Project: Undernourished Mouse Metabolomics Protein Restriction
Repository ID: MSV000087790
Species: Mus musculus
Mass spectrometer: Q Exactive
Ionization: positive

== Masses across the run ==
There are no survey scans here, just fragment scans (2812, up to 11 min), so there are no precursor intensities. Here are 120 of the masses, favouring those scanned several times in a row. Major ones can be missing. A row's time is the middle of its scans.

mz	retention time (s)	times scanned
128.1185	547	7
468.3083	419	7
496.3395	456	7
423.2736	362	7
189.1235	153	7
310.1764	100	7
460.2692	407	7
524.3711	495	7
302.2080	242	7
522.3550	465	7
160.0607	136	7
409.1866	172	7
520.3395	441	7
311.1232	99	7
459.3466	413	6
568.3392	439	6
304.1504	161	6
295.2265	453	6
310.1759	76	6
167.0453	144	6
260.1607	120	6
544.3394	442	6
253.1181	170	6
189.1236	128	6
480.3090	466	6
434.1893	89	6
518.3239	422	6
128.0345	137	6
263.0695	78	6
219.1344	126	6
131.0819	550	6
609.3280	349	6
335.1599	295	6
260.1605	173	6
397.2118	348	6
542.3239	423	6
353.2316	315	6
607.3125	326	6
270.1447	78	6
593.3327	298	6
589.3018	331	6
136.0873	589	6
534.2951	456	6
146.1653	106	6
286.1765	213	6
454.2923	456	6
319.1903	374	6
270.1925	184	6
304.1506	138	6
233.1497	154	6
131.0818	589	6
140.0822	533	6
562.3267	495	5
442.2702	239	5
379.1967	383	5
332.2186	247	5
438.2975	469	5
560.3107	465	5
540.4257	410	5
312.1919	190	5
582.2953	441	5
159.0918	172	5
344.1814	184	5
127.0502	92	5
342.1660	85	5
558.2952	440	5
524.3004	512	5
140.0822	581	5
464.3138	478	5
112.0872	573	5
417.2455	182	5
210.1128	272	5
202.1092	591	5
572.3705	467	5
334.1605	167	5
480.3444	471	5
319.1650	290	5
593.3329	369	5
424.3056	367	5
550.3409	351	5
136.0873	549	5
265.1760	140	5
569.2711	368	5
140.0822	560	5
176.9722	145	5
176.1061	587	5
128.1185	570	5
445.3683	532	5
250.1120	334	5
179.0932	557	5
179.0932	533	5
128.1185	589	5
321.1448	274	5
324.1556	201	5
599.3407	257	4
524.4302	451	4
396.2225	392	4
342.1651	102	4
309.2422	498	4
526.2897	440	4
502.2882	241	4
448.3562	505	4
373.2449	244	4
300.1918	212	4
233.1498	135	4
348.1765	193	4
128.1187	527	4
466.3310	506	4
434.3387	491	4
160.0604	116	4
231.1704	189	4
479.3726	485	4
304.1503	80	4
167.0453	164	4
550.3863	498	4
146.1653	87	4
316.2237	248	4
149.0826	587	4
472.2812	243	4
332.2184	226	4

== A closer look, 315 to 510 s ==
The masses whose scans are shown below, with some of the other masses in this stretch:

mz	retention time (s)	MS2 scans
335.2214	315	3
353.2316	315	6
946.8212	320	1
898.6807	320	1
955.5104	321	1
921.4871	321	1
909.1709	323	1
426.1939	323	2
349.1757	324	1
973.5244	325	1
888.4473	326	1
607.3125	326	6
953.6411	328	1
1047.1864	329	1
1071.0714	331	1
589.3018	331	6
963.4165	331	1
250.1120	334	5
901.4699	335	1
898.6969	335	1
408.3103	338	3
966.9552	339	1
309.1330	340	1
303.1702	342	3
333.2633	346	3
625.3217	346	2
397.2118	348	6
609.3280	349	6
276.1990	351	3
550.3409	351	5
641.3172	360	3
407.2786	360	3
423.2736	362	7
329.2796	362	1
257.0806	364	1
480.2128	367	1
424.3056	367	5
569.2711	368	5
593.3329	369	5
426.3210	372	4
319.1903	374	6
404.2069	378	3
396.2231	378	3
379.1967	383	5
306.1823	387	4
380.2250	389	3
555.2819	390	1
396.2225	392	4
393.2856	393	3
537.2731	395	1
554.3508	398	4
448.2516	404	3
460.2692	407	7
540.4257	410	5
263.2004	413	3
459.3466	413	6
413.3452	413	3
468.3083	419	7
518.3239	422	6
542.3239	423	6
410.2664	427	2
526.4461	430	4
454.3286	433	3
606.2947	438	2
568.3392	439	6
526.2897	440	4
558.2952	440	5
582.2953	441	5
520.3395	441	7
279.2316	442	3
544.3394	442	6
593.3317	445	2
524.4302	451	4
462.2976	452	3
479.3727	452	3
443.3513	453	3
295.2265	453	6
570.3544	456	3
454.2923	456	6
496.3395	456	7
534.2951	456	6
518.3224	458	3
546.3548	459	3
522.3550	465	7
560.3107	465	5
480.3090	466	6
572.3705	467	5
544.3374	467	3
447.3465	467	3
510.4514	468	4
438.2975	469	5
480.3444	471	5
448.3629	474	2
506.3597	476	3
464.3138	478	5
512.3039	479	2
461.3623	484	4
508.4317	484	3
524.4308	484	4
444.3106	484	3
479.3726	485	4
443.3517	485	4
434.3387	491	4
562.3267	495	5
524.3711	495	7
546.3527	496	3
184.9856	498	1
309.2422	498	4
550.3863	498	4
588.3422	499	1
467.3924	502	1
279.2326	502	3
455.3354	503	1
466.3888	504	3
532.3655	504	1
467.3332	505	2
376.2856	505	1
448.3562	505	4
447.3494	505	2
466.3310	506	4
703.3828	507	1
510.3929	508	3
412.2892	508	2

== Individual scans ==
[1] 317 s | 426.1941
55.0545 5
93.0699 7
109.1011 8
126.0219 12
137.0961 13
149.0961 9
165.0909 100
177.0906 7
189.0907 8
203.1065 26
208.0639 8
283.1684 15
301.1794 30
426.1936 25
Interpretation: Ion C21H32NO6S+, likely [M+H]+ of C21H31NO6S; structure open. Estimated probability 0.82.
Fragment ions:
- 426.1936 C21H32NO6S+ (precursor)
- 301.1794 C19H25O3+
- 283.1684 C19H23O2+
- 208.0639 C7H14NO4S+
- 203.1065 C13H15O2+
- 189.0907 C12H13O2+
- 177.0906 C11H13O2+
- 165.0909 C10H13O2+
- 149.0961 C10H13O+
- 137.0961 C9H13O+
- 126.0219 C2H8NO3S+
- 109.1011 C8H13+
- 93.0699 C7H9+
- 55.0545 C4H7+

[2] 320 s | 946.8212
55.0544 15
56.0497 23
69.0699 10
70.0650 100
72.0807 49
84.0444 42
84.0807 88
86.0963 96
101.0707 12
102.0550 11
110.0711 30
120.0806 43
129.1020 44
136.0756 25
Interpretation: Low-mass fragments fit 120.0806 C8H10N+, 102.0550 C4H8NO2+, 101.0707 C4H9N2O+, 86.0963 C5H12N+, 84.0807 C5H10N+, 84.0444 C4H6NO+, 72.0807 C4H10N+, 70.0650 C4H8N+, 69.0699 C5H9+, 56.0497 C3H6N+, 55.0544 C4H7+. Commonly read as 120.0806 (phenylalanine immonium), 86.0963 (leucine or isoleucine immonium), 84.0807 (lysine or pipecolate immonium), though other structures fit.

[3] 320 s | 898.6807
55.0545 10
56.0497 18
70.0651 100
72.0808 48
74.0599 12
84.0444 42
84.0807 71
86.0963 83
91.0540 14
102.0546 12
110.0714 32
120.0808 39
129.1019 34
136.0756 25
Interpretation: Low-mass fragments fit 120.0808 C8H10N+, 102.0546 C4H8NO2+, 91.0540 C7H7+, 86.0963 C5H12N+, 84.0807 C5H10N+, 84.0444 C4H6NO+, 74.0599 C3H8NO+, 72.0808 C4H10N+, 70.0651 C4H8N+, 56.0497 C3H6N+, 55.0545 C4H7+. Commonly read as 120.0808 (phenylalanine immonium), 86.0963 (leucine or isoleucine immonium), 84.0807 (lysine or pipecolate immonium), though other structures fit.

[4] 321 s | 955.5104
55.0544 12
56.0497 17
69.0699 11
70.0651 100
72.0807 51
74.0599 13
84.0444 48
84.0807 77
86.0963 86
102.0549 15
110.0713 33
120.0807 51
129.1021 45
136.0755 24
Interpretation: Low-mass fragments fit 120.0807 C8H10N+, 102.0549 C4H8NO2+, 86.0963 C5H12N+, 84.0807 C5H10N+, 84.0444 C4H6NO+, 74.0599 C3H8NO+, 72.0807 C4H10N+, 70.0651 C4H8N+, 69.0699 C5H9+, 56.0497 C3H6N+, 55.0544 C4H7+. Commonly read as 120.0807 (phenylalanine immonium), 86.0963 (leucine or isoleucine immonium), 84.0807 (lysine or pipecolate immonium), though other structures fit.

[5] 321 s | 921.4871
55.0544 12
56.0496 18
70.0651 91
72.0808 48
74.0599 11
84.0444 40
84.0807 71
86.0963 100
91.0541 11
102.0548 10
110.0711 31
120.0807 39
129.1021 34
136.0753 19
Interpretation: Low-mass fragments fit 120.0807 C8H10N+, 102.0548 C4H8NO2+, 91.0541 C7H7+, 86.0963 C5H12N+, 84.0807 C5H10N+, 84.0444 C4H6NO+, 74.0599 C3H8NO+, 72.0808 C4H10N+, 70.0651 C4H8N+, 56.0496 C3H6N+, 55.0544 C4H7+. Commonly read as 120.0807 (phenylalanine immonium), 86.0963 (leucine or isoleucine immonium), 84.0807 (lysine or pipecolate immonium), though other structures fit.

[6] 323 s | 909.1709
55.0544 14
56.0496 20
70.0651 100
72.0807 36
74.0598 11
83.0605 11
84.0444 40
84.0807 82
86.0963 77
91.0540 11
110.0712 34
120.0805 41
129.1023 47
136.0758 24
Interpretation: Low-mass fragments fit 136.0758 C8H10NO+, 129.1023 C6H13N2O+, 120.0805 C8H10N+, 91.0540 C7H7+, 86.0963 C5H12N+, 84.0807 C5H10N+, 84.0444 C4H6NO+, 83.0605 C4H7N2+, 74.0598 C3H8NO+, 72.0807 C4H10N+, 70.0651 C4H8N+, 56.0496 C3H6N+, 55.0544 C4H7+. Commonly read as 136.0758 (tyrosine immonium), 120.0805 (phenylalanine immonium), 86.0963 (leucine or isoleucine immonium), though other structures fit.

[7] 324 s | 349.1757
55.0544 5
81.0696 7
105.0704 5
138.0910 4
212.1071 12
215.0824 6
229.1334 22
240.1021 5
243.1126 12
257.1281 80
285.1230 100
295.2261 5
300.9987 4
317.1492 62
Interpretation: Ion C18H25N2O5+, likely [M+H]+ of C18H24N2O5; structure open. Estimated probability 0.91.
Fragment ions:
- 317.1492 C17H21N2O4+ (CH4O lost)
- 285.1230 C16H17N2O3+
- 257.1281 C15H17N2O2+ (C3H8O3 lost)
- 243.1126 C14H15N2O2+
- 240.1021 C15H14NO2+
- 229.1334 C14H17N2O+
- 215.0824 C12H11N2O2+
- 212.1071 C14H14NO+
- 138.0910 C8H12NO+
- 105.0704 C8H9+
- 81.0696 C6H9+
- 55.0544 C4H7+

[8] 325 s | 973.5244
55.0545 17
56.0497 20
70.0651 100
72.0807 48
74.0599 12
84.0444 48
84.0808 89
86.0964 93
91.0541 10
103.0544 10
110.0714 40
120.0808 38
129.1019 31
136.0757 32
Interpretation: Low-mass fragments fit 136.0757 C8H10NO+, 120.0808 C8H10N+, 103.0544 C8H7+, 91.0541 C7H7+, 86.0964 C5H12N+, 84.0808 C5H10N+, 84.0444 C4H6NO+, 74.0599 C3H8NO+, 72.0807 C4H10N+, 70.0651 C4H8N+, 56.0497 C3H6N+, 55.0545 C4H7+. Commonly read as 136.0757 (tyrosine immonium), 120.0808 (phenylalanine immonium), 86.0964 (leucine or isoleucine immonium), though other structures fit.

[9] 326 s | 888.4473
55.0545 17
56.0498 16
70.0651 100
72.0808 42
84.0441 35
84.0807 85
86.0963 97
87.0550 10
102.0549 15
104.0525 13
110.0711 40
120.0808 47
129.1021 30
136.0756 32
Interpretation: Low-mass fragments fit 120.0808 C8H10N+, 102.0549 C4H8NO2+, 87.0550 C3H7N2O+, 86.0963 C5H12N+, 84.0807 C5H10N+, 84.0441 C4H6NO+, 72.0808 C4H10N+, 70.0651 C4H8N+, 56.0498 C3H6N+, 55.0545 C4H7+. Commonly read as 120.0808 (phenylalanine immonium), 86.0963 (leucine or isoleucine immonium), 84.0807 (lysine or pipecolate immonium), though other structures fit.

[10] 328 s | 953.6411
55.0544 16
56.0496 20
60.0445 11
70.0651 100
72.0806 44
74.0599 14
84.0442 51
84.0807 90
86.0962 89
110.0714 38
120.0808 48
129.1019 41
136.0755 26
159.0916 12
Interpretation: Low-mass fragments fit 159.0916 C10H11N2+, 120.0808 C8H10N+, 86.0962 C5H12N+, 84.0807 C5H10N+, 84.0442 C4H6NO+, 74.0599 C3H8NO+, 72.0806 C4H10N+, 70.0651 C4H8N+, 60.0445 C2H6NO+, 56.0496 C3H6N+, 55.0544 C4H7+. Commonly read as 120.0808 (phenylalanine immonium), 86.0962 (leucine or isoleucine immonium), 84.0807 (lysine or pipecolate immonium), though other structures fit.

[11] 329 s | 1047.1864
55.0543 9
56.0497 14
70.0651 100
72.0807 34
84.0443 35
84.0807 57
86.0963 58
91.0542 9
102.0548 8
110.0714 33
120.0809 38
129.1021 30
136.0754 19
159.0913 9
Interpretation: Low-mass fragments fit 159.0913 C10H11N2+, 120.0809 C8H10N+, 102.0548 C4H8NO2+, 91.0542 C7H7+, 86.0963 C5H12N+, 84.0807 C5H10N+, 84.0443 C4H6NO+, 72.0807 C4H10N+, 70.0651 C4H8N+, 56.0497 C3H6N+, 55.0543 C4H7+. Commonly read as 120.0809 (phenylalanine immonium), 86.0963 (leucine or isoleucine immonium), 84.0807 (lysine or pipecolate immonium), though other structures fit.

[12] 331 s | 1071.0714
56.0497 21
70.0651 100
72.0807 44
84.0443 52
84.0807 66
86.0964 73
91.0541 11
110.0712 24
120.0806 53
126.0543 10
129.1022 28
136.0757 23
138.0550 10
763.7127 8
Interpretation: Low-mass fragments fit 138.0550 C7H8NO2+, 136.0757 C8H10NO+, 120.0806 C8H10N+, 91.0541 C7H7+, 86.0964 C5H12N+, 84.0807 C5H10N+, 84.0443 C4H6NO+, 72.0807 C4H10N+, 70.0651 C4H8N+, 56.0497 C3H6N+. Commonly read as 136.0757 (tyrosine immonium), 120.0806 (phenylalanine immonium), 86.0964 (leucine or isoleucine immonium), though other structures fit.

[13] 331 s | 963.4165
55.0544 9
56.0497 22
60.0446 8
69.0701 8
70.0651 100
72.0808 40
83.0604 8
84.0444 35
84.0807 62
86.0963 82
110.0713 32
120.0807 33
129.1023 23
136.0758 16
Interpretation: Low-mass fragments fit 136.0758 C8H10NO+, 129.1023 C6H13N2O+, 120.0807 C8H10N+, 86.0963 C5H12N+, 84.0807 C5H10N+, 84.0444 C4H6NO+, 83.0604 C4H7N2+, 72.0808 C4H10N+, 70.0651 C4H8N+, 69.0701 C5H9+, 60.0446 C2H6NO+, 56.0497 C3H6N+, 55.0544 C4H7+. Commonly read as 136.0758 (tyrosine immonium), 120.0807 (phenylalanine immonium), 86.0963 (leucine or isoleucine immonium), though other structures fit.

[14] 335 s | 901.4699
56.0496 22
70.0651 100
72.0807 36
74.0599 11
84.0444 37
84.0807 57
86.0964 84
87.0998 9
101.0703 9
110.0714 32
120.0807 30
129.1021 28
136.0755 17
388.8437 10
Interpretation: Low-mass fragments fit 120.0807 C8H10N+, 101.0703 C4H9N2O+, 86.0964 C5H12N+, 84.0807 C5H10N+, 84.0444 C4H6NO+, 74.0599 C3H8NO+, 72.0807 C4H10N+, 70.0651 C4H8N+, 56.0496 C3H6N+. Commonly read as 120.0807 (phenylalanine immonium), 86.0964 (leucine or isoleucine immonium), 84.0807 (lysine or pipecolate immonium), though other structures fit.

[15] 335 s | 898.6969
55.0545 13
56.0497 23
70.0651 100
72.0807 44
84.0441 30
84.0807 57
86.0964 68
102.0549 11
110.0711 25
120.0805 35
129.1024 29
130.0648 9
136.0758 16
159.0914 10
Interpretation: Low-mass fragments fit 159.0914 C10H11N2+, 136.0758 C8H10NO+, 130.0648 C9H8N+, 129.1024 C6H13N2O+, 120.0805 C8H10N+, 102.0549 C4H8NO2+, 86.0964 C5H12N+, 84.0807 C5H10N+, 84.0441 C4H6NO+, 72.0807 C4H10N+, 70.0651 C4H8N+, 56.0497 C3H6N+, 55.0545 C4H7+. Commonly read as 136.0758 (tyrosine immonium), 120.0805 (phenylalanine immonium), 86.0964 (leucine or isoleucine immonium), though other structures fit.

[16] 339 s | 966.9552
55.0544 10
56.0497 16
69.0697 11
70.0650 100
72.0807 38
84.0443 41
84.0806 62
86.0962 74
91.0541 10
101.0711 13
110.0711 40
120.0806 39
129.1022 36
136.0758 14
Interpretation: Low-mass fragments fit 136.0758 C8H10NO+, 120.0806 C8H10N+, 101.0711 C4H9N2O+, 91.0541 C7H7+, 86.0962 C5H12N+, 84.0806 C5H10N+, 84.0443 C4H6NO+, 72.0807 C4H10N+, 70.0650 C4H8N+, 69.0697 C5H9+, 56.0497 C3H6N+, 55.0544 C4H7+. Commonly read as 120.0806 (phenylalanine immonium), 86.0962 (leucine or isoleucine immonium), 84.0806 (lysine or pipecolate immonium), though other structures fit.

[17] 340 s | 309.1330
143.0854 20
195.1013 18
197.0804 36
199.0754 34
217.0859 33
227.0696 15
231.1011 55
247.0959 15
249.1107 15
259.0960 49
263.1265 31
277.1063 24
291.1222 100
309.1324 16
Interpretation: Ion C16H21O6+, likely [M+H]+ of C16H20O6; structure open. Estimated probability 0.93.
Fragment ions:
- 309.1324 C16H21O6+ (precursor)
- 291.1222 C16H19O5+ (H2O lost)
- 277.1063 C15H17O5+ (CH4O lost)
- 263.1265 C15H19O4+ (CH2O2 lost)
- 259.0960 C15H15O4+
- 249.1107 C14H17O4+ (C2H4O2 lost)
- 247.0959 C14H15O4+ (C2H6O2 lost)
- 231.1011 C14H15O3+ (C2H6O3 lost)
- 227.0696 C14H11O3+
- 217.0859 C13H13O3+ (C3H8O3 lost)
- 199.0754 C13H11O2+
- 197.0804 C10H13O4+
- 195.1013 C11H15O3+
- 143.0854 C11H11+

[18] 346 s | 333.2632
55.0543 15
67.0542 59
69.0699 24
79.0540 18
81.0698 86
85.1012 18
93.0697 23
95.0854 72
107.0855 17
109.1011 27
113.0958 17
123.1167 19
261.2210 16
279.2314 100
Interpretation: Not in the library, but it fragments like FA 18:1;O2 offset by +18.0106 = +H2O. (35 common, 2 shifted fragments) Ion formula C18H37O5+. Most simply water added: a hydrated form, or a less dehydrated ion of the same compound, position undetermined. The scaffold is a hypothesis.
Fragment ions:
- 279.2314 C18H31O2+ (3 H2O lost)
- 261.2210 C18H29O+
- 123.1167 C9H15+
- 113.0958 C7H13O+
- 109.1011 C8H13+
- 107.0855 C8H11+
- 95.0854 C7H11+
- 93.0697 C7H9+
- 85.1012 C6H13+
- 81.0698 C6H9+
- 79.0540 C6H7+
- 69.0699 C5H9+
- 67.0542 C5H7+
- 55.0543 C4H7+

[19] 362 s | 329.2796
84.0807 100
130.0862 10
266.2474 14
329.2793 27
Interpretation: Putatively Lauroyl Lysine (C18H36N2O3, [M+H]+): CCCCCCCCCCCC(=O)NCCCCC(N)C(=O)O Could also be Lys-C12:0.
Fragment ions:
- 329.2793 C18H37N2O3+ (precursor)
- 266.2474 C17H32NO+ (CH5NO2 lost)
- 130.0862 C6H12NO2+
- 84.0807 C5H10N+

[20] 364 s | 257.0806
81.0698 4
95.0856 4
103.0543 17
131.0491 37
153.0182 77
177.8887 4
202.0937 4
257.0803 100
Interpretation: Ion C15H13O4+, likely [M+H]+ of C15H12O4; structure open. Estimated probability 0.96.
Fragment ions:
- 257.0803 C15H13O4+ (precursor)
- 153.0182 C7H5O4+
- 131.0491 C9H7O+
- 103.0543 C8H7+
Structure candidates for C15H12O4 [M+H]+, most likely first:
- O=C1CC(=C2C=CCC=C2)Oc2cc(O)cc(O)c21 (in silico): 0.12
- O=C1C=C(O)CC(=O)C1=C(O)C=Cc1ccccc1 (in silico): 0.08
- not listed: 0.80

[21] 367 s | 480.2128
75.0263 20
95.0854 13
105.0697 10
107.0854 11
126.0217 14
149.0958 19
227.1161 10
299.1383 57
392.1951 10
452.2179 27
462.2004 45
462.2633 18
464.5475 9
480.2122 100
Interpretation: Best ion formula, uncertain: C26H30N3O6+. Estimated probability 0.70.
Fragment ions:
- 480.2122 C26H30N3O6+ (precursor)
- 462.2004 C26H28N3O5+ (H2O lost)
- 452.2179 C25H30N3O5+ (CO lost)
- 392.1951 C23H26N3O3+ (C3H4O3 lost)
- 299.1383 C17H19N2O3+
- 227.1161 C11H17NO4+•
- 149.0958 C10H13O+
- 107.0854 C8H11+
- 105.0697 C8H9+
- 95.0854 C7H11+

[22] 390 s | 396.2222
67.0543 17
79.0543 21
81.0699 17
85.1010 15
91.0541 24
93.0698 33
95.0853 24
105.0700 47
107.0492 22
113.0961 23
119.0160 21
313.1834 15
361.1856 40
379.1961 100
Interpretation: Formula C17H30O9 ([M+NH4]+), rings plus double bonds: 3. No structure assigned.
Fragment ions:
- 379.1961 C17H31O9+ (NH3 lost)
- 361.1856 C17H29O8+ (H2O + NH3 lost)
- 113.0961 C7H13O+
- 107.0492 C7H7O+
- 105.0700 C8H9+
- 95.0853 C7H11+
- 93.0698 C7H9+
- 91.0541 C7H7+
- 85.1010 C6H13+
- 81.0699 C6H9+
- 79.0543 C6H7+
- 67.0543 C5H7+

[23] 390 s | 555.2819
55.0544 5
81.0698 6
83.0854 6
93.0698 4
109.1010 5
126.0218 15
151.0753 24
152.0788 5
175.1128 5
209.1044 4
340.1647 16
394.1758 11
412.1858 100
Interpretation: Low-mass fragments fit 83.0854 C6H11+, 81.0698 C6H9+, 55.0544 C4H7+.

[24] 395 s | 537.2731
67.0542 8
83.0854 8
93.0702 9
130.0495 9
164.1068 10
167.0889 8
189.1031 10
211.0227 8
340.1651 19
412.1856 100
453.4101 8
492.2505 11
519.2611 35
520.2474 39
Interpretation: Losses from the precursor: NH3 to 520.2474, H2O to 519.2611, CH3NO to 492.2505. Formula candidates: C32H38N2NaO4+ 0.87; C27H42N2O7P+ 0.09. Top candidate: [M+Na]+ of C32H38N2O4. Assuming C32H38N2NaO4+: peaks explained: 520.2474 C32H35NNaO4+, 519.2611 C32H36N2NaO3+, 492.2505 C31H35NNaO3+, 412.1856 C25H27NNaO3+, 189.1031 C11H13N2O+, 164.1068 C10H14NO+, 130.0495 C5H8NO3+, 93.0702 C7H9+, 83.0854 C6H11+, 67.0542 C5H7+.

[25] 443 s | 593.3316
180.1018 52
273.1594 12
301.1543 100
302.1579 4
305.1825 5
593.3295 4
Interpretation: Composition C33H45N4O6+; not identified further. Estimated probability 0.92.
Fragment ions:
- 593.3295 C33H45N4O6+ (precursor)
- 305.1825 C12H25N4O5+
- 301.1543 C17H21N2O3+
- 273.1594 C16H21N2O2+
- 180.1018 C10H14NO2+

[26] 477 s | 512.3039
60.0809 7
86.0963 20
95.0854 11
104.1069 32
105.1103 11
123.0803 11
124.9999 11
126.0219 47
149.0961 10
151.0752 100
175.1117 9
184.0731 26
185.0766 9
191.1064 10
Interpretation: Ion C27H46NO6S+, likely [M+H]+ of C27H45NO6S; structure open. Estimated probability 0.95.
Fragment ions:
- 191.1064 C12H15O2+
- 175.1117 C12H15O+
- 151.0752 C9H11O2+
- 149.0961 C10H13O+
- 126.0219 C2H8NO3S+
- 123.0803 C8H11O+
- 104.1069 C5H14NO+
- 95.0854 C7H11+
- 86.0963 C5H12N+
- 60.0809 C3H10N+
Structure candidates for C27H45NO6S [M+H]+, most likely first:
- Cc1c(O)cc2c(c1C)OC(C)(CCCC(C)CCCC(C)CCC(=O)NCCS(=O)(=O)O)CC2 (in silico): 0.13
- not listed: 0.87

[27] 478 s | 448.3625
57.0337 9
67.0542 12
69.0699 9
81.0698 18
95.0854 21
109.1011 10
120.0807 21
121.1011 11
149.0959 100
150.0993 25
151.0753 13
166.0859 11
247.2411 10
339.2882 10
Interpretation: Composition C24H50NO6+; not identified further. Estimated probability 0.96.
Fragment ions:
- 339.2882 C21H39O3+
- 166.0859 C9H12NO2+
- 151.0753 C9H11O2+
- 149.0959 C10H13O+
- 121.1011 C9H13+
- 109.1011 C8H13+
- 95.0854 C7H11+
- 81.0698 C6H9+
- 69.0699 C5H9+
- 67.0542 C5H7+
- 57.0337 C3H5O+

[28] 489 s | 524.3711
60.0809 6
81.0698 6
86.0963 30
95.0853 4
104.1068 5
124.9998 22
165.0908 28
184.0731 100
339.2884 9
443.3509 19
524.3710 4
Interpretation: LPC 18:0, C26H54NO7P, [M+H]+; lysophosphatidylcholine by its class-specific fragments. Branching and the place of the chain on the backbone are not determined.
Fragment ions:
- 524.3710 C26H55NO7P+ (precursor)
- 339.2884 C21H39O3+
- 184.0731 C5H15NO4P+
- 165.0908 C10H13O2+
- 124.9998 C2H6O4P+
- 104.1068 C5H14NO+
- 95.0853 C7H11+
- 86.0963 C5H12N+
- 81.0698 C6H9+
- 60.0809 C3H10N+

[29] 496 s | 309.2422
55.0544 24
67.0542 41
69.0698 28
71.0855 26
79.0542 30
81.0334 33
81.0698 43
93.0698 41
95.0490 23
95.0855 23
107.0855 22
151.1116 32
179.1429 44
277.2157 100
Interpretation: Probably FA 18:3;O methyl ester, C19H32O3, as [M+H]+. Estimated probability 0.74.
Fragment ions:
- 277.2157 C18H29O2+ (CH4O lost)
- 179.1429 C12H19O+
- 151.1116 C10H15O+
- 107.0855 C8H11+
- 95.0855 C7H11+
- 95.0490 C6H7O+
- 93.0698 C7H9+
- 81.0698 C6H9+
- 81.0334 C5H5O+
- 79.0542 C6H7+
- 71.0855 C5H11+
- 69.0698 C5H9+
- 67.0542 C5H7+
- 55.0544 C4H7+

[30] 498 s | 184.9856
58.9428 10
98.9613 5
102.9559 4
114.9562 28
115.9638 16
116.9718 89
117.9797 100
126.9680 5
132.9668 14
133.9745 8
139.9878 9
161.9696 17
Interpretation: Reads as inorganic or metal-containing ion. Estimated probability 0.80.

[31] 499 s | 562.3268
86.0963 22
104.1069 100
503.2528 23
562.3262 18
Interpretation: Elutes with scan 28, and together they fit one molecule, C26H54NO7P, as [M+H]+ there and [M+K]+ here. A weak lead: LPC 18:0, C26H54NO7P, [M+K]+. Estimated probability 0.56.
Fragment ions:
- 562.3262 C26H54KNO7P+ (precursor)
- 503.2528 C23H45KO7P+ (C3H9N lost)
- 104.1069 C5H14NO+
- 86.0963 C5H12N+

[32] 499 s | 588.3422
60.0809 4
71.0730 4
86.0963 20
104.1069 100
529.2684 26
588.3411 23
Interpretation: Probably LPC 20:1, C28H56NO7P, as [M+K]+. Another ion of the same compound would help confirm this. Estimated probability 0.89.
Fragment ions:
- 588.3411 C28H56KNO7P+ (precursor)
- 529.2684 C25H47KO7P+ (C3H9N lost)
- 104.1069 C5H14NO+
- 86.0963 C5H12N+
- 60.0809 C3H10N+

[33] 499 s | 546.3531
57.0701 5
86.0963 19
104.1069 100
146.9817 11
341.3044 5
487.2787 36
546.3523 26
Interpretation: Elutes with scan 28, and together they fit one molecule, C26H54NO7P, as [M+H]+ there and [M+Na]+ here. The ion is then C26H54NNaO7P+.
Fragment ions:
- 546.3523 C26H54NNaO7P+ (precursor)
- 487.2787 C23H45NaO7P+ (C3H9N lost)
- 341.3044 C21H41O3+
- 146.9817 C2H5NaO4P+
- 104.1069 C5H14NO+
- 86.0963 C5H12N+
- 57.0701 C4H9+

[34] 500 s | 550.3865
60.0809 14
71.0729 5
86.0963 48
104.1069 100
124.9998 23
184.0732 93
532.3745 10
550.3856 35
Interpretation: Appears at about the same time as scan 32, and the two masses fit one molecule, C28H56NO7P, as [M+K]+ there and [M+H]+ here. Fragments are those of a lysophosphatidylcholine. Mass fits LPC 20:1, C28H56NO7P, as [M+H]+. The chain is known only by its carbons and double bonds.
Fragment ions:
- 550.3856 C28H57NO7P+ (precursor)
- 532.3745 C28H55NO6P+ (H2O lost)
- 184.0732 C5H15NO4P+
- 124.9998 C2H6O4P+
- 104.1069 C5H14NO+
- 86.0963 C5H12N+
- 60.0809 C3H10N+

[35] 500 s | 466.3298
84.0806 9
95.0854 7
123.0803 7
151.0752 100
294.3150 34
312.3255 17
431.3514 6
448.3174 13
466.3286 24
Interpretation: A weak lead: LPE O-18:1, C23H48NO6P, [M+H]+. Estimated probability 0.69.
Fragment ions:
- 466.3286 C23H49NO6P+ (precursor)
- 448.3174 C23H47NO5P+ (H2O lost)
- 312.3255 C20H42NO+
- 294.3150 C20H40N+
- 151.0752 C9H11O2+
- 123.0803 C8H11O+
- 95.0854 C7H11+
- 84.0806 C5H10N+

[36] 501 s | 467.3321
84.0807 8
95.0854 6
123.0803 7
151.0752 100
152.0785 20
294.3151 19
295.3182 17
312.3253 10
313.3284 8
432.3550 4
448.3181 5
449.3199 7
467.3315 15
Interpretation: Probably LPE O-18:1, C23H48NO6P, as [M+H]+. What was isolated is the M+1 isotope of that ion. Estimated probability 0.73.

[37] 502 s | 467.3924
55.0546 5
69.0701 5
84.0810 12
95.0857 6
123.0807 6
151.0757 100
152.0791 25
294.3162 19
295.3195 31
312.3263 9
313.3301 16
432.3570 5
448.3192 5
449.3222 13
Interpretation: Low-mass fragments fit 123.0807 C8H11O+, 95.0857 C7H11+, 84.0810 C5H10N+, 55.0546 C4H7+.

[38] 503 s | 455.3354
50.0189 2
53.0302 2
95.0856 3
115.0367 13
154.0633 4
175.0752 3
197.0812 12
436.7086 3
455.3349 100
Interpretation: Best ion formula, uncertain: C24H48NaO6+. Another ion of the same compound would help confirm this.

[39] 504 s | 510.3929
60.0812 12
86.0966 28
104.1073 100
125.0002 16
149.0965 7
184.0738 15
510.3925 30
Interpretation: Ion C26H57NO6P+, likely [M+H]+ of C26H56NO6P; structure open. Estimated probability 0.91.
Fragment ions:
- 510.3925 C26H57NO6P+ (precursor)
- 184.0738 C5H15NO4P+
- 149.0965 C10H13O+
- 125.0002 C2H6O4P+
- 104.1073 C5H14NO+
- 86.0966 C5H12N+
- 60.0812 C3H10N+

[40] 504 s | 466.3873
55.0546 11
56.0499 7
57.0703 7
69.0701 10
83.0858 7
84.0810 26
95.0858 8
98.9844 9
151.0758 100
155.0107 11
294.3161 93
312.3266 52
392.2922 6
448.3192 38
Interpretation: Low-mass fragments fit 95.0858 C7H11+, 84.0810 C5H10N+, 83.0858 C6H11+, 69.0701 C5H9+, 57.0703 C4H9+, 56.0499 C3H6N+, 55.0546 C4H7+. Commonly read as 84.0810 (lysine or pipecolate immonium), though other structures fit. Formula candidates: C28H52NO4+ 0.32.

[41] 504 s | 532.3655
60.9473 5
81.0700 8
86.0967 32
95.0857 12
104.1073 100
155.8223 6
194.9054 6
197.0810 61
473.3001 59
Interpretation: Low-mass fragments fit 104.1073 C5H14NO+, 95.0857 C7H11+, 86.0967 C5H12N+, 81.0700 C6H9+. Commonly read as 104.1073 (choline), 86.0967 (leucine or isoleucine immonium), though other structures fit.

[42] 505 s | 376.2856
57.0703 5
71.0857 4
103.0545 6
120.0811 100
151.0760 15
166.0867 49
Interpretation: Level 2: N-Tetradecanoylphenylalanine | C23H37NO3 | [M+H]+ | CCCCCCCCCCCCCC(=O)NC(Cc1ccccc1)C(=O)O The spectrum does not place double bonds or branches.
Fragment ions:
- 166.0867 C9H12NO2+
- 120.0811 C8H10N+
- 103.0545 C8H7+
- 71.0857 C5H11+
- 57.0703 C4H9+

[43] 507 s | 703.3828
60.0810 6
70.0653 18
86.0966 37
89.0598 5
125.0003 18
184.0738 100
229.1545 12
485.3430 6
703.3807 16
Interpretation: Low-mass fragments fit 89.0598 C4H9O2+, 86.0966 C5H12N+, 70.0653 C4H8N+, 60.0810 C3H10N+. Commonly read as 70.0653 (proline immonium), though other structures fit.

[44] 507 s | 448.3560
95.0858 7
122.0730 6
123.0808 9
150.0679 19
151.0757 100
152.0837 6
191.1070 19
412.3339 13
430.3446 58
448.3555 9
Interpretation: Losses from the precursor: H2O to 430.3446, 2 H2O to 412.3339. Low-mass fragments fit 123.0808 C8H11O+, 95.0858 C7H11+. Formula candidates: C26H46N3O3+ 0.49.

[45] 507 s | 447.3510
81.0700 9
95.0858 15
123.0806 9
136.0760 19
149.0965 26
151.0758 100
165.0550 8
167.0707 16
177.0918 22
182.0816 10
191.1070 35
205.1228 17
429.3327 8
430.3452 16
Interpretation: Low-mass fragments fit 149.0965 C10H13O+, 136.0760 C8H10NO+, 123.0806 C8H11O+, 95.0858 C7H11+, 81.0700 C6H9+. Commonly read as 136.0760 (tyrosine immonium), though other structures fit. Formula candidates: C25H51O4S+ 0.17.

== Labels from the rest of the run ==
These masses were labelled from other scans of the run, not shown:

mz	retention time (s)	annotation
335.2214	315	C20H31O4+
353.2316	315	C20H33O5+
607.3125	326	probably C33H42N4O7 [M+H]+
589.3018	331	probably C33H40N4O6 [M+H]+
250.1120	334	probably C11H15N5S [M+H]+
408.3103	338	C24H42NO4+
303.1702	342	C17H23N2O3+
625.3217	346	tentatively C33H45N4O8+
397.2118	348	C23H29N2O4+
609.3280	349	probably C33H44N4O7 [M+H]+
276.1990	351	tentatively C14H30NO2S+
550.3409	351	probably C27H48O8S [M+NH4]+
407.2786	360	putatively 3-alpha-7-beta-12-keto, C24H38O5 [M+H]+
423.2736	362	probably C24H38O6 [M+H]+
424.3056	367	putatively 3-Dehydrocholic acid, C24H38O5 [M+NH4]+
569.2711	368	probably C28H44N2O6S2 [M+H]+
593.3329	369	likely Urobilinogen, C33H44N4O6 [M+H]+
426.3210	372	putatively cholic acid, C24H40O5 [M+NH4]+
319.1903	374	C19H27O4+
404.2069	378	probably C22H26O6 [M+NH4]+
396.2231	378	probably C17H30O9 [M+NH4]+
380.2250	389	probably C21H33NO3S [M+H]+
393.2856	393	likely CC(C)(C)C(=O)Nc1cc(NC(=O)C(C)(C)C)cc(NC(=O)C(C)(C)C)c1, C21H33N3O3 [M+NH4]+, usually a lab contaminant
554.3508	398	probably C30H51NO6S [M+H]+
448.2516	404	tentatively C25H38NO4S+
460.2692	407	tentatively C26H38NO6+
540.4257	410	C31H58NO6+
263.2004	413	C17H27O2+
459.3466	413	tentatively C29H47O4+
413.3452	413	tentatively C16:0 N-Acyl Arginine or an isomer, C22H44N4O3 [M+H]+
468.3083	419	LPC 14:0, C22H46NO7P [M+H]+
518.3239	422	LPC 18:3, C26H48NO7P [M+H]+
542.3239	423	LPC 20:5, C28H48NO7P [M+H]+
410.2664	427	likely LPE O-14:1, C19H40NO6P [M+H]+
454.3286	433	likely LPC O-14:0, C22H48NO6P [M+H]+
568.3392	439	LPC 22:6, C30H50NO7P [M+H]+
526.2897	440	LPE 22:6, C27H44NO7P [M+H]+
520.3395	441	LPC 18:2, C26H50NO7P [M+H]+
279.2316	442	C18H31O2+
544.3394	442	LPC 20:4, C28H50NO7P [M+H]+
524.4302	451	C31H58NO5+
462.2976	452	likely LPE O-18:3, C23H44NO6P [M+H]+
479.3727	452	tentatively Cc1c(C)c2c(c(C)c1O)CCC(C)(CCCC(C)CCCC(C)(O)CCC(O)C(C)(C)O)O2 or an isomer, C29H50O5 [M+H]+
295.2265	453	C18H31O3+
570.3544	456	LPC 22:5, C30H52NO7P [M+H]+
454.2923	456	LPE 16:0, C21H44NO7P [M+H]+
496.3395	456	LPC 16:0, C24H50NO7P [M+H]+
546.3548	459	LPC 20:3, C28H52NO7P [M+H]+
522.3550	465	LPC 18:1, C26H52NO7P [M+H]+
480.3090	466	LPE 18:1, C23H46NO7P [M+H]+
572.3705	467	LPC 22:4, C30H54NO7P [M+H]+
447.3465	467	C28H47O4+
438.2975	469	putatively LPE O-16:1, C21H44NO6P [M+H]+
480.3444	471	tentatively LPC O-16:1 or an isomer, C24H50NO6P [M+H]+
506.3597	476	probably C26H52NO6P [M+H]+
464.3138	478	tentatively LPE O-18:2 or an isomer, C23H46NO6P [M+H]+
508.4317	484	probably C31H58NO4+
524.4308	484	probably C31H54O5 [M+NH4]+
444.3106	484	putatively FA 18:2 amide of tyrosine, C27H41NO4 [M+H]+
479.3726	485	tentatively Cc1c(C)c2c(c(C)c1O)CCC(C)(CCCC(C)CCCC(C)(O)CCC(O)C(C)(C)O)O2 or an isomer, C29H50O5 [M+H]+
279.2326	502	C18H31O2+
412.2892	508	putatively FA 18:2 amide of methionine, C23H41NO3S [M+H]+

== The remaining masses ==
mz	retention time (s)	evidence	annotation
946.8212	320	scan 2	unknown
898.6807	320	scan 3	unknown
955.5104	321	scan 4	unknown
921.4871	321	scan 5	unknown
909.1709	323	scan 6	unknown
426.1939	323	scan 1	probably C21H31NO6S [M+H]+
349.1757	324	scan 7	probably C18H24N2O5 [M+H]+
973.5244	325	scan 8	unknown
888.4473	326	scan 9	unknown
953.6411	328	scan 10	unknown
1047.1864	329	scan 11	unknown
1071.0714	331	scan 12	unknown
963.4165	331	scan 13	unknown
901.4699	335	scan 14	unknown
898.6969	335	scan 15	unknown
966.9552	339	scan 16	unknown
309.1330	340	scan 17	probably C16H20O6 [M+H]+
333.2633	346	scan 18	C18H37O5+
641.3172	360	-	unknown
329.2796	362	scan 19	putatively Lauroyl Lysine or an isomer, C18H36N2O3 [M+H]+
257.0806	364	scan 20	probably C15H12O4 [M+H]+
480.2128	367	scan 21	tentatively C26H30N3O6+
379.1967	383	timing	probably [M+H]+ of the molecule that gives 396.2231 (C17H30O9)
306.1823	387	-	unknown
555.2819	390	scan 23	unknown
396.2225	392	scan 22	probably C17H30O9 [M+NH4]+
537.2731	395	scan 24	unknown
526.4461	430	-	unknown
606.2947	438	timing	probably [M+K]+ of the molecule that gives 568.3392 (LPC 22:6)
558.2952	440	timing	probably [M+K]+ of the molecule that gives 520.3395 (LPC 18:2)
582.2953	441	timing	probably [M+K]+ of the molecule that gives 544.3394 (LPC 20:4)
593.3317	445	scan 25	C33H45N4O6+
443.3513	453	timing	probably [M+H-2H2O]+ of the molecule that gives 479.3727 (C29H50O5)
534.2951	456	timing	probably [M+K]+ of the molecule that gives 496.3395 (LPC 16:0)
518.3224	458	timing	probably [M+Na]+ of the molecule that gives 496.3395 (LPC 16:0)
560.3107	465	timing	probably [M+K]+ of the molecule that gives 522.3550 (LPC 18:1)
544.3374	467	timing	probably [M+Na]+ of the molecule that gives 522.3550 (LPC 18:1)
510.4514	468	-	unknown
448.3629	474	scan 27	C24H50NO6+
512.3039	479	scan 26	probably C27H45NO6S [M+H]+
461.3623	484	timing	probably [M+H-H2O]+ of the molecule that gives 479.3726 (C29H50O5)
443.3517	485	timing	probably [M+H-2H2O]+ of the molecule that gives 479.3726 (C29H50O5)
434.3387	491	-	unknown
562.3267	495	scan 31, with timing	probably [M+K]+ of the molecule that gives 524.3711 (LPC 18:0)
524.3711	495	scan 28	LPC 18:0, C26H54NO7P [M+H]+
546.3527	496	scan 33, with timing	probably [M+Na]+ of the molecule that gives 524.3711 (LPC 18:0)
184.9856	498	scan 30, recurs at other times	probably an inorganic or metal-containing ion (perhaps background, or a peak's tail)
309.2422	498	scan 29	likely FA 18:3;O methyl ester, C19H32O3 [M+H]+
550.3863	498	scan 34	LPC 20:1, C28H56NO7P [M+H]+
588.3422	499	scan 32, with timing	probably [M+K]+ of the molecule that gives 550.3863 (LPC 20:1)
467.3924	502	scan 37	unknown
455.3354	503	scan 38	tentatively C24H48NaO6+
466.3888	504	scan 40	unknown
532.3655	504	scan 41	unknown
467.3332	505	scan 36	perhaps an isotope peak of C23H49NO6P+
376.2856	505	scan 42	putatively N-Tetradecanoylphenylalanine or an isomer, C23H37NO3 [M+H]+
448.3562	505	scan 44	unknown
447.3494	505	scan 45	unknown
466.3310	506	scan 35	tentatively LPE O-18:1, C23H48NO6P [M+H]+
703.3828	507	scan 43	unknown
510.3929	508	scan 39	probably C26H56NO6P [M+H]+

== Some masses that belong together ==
- At 378 s, 2 masses probably come from one molecule, C17H30O9: 396.2231 [M+NH4]+ and 379.1967 [M+H]+.
- At 439 s, 2 masses probably come from one molecule, LPC 22:6 (C30H50NO7P): 568.3392 [M+H]+ and 606.2947 [M+K]+.
- At 441 s, 2 masses probably come from one molecule, LPC 18:2 (C26H50NO7P): 520.3395 [M+H]+ and 558.2952 [M+K]+.
- At 442 s, 2 masses probably come from one molecule, LPC 20:4 (C28H50NO7P): 544.3394 [M+H]+ and 582.2953 [M+K]+.
- At 452 s, 2 masses probably come from one molecule, tentatively Cc1c(C)c2c(c(C)c1O)CCC(C)(CCCC(C)CCCC(C)(O)CCC(O)C(C)(C)O)O2 or an isomer (C29H50O5): 479.3727 [M+H]+ and 443.3513 [M+H-2H2O]+.
- At 456 s, 3 masses probably come from one molecule, LPC 16:0 (C24H50NO7P): 496.3395 [M+H]+, 518.3224 [M+Na]+ and 534.2951 [M+K]+.
- At 465 s, 3 masses probably come from one molecule, LPC 18:1 (C26H52NO7P): 522.3550 [M+H]+, 544.3374 [M+Na]+ and 560.3107 [M+K]+.
- At 485 s, 3 masses probably come from one molecule, tentatively Cc1c(C)c2c(c(C)c1O)CCC(C)(CCCC(C)CCCC(C)(O)CCC(O)C(C)(C)O)O2 or an isomer (C29H50O5): 479.3726 [M+H]+, 461.3623 [M+H-H2O]+ and 443.3517 [M+H-2H2O]+.
- At 495 s, 3 masses probably come from one molecule, LPC 18:0 (C26H54NO7P): 524.3711 [M+H]+, 546.3527 [M+Na]+ and 562.3267 [M+K]+.
- At 498 s, 2 masses probably come from one molecule, LPC 20:1 (C28H56NO7P): 550.3863 [M+H]+ and 588.3422 [M+K]+.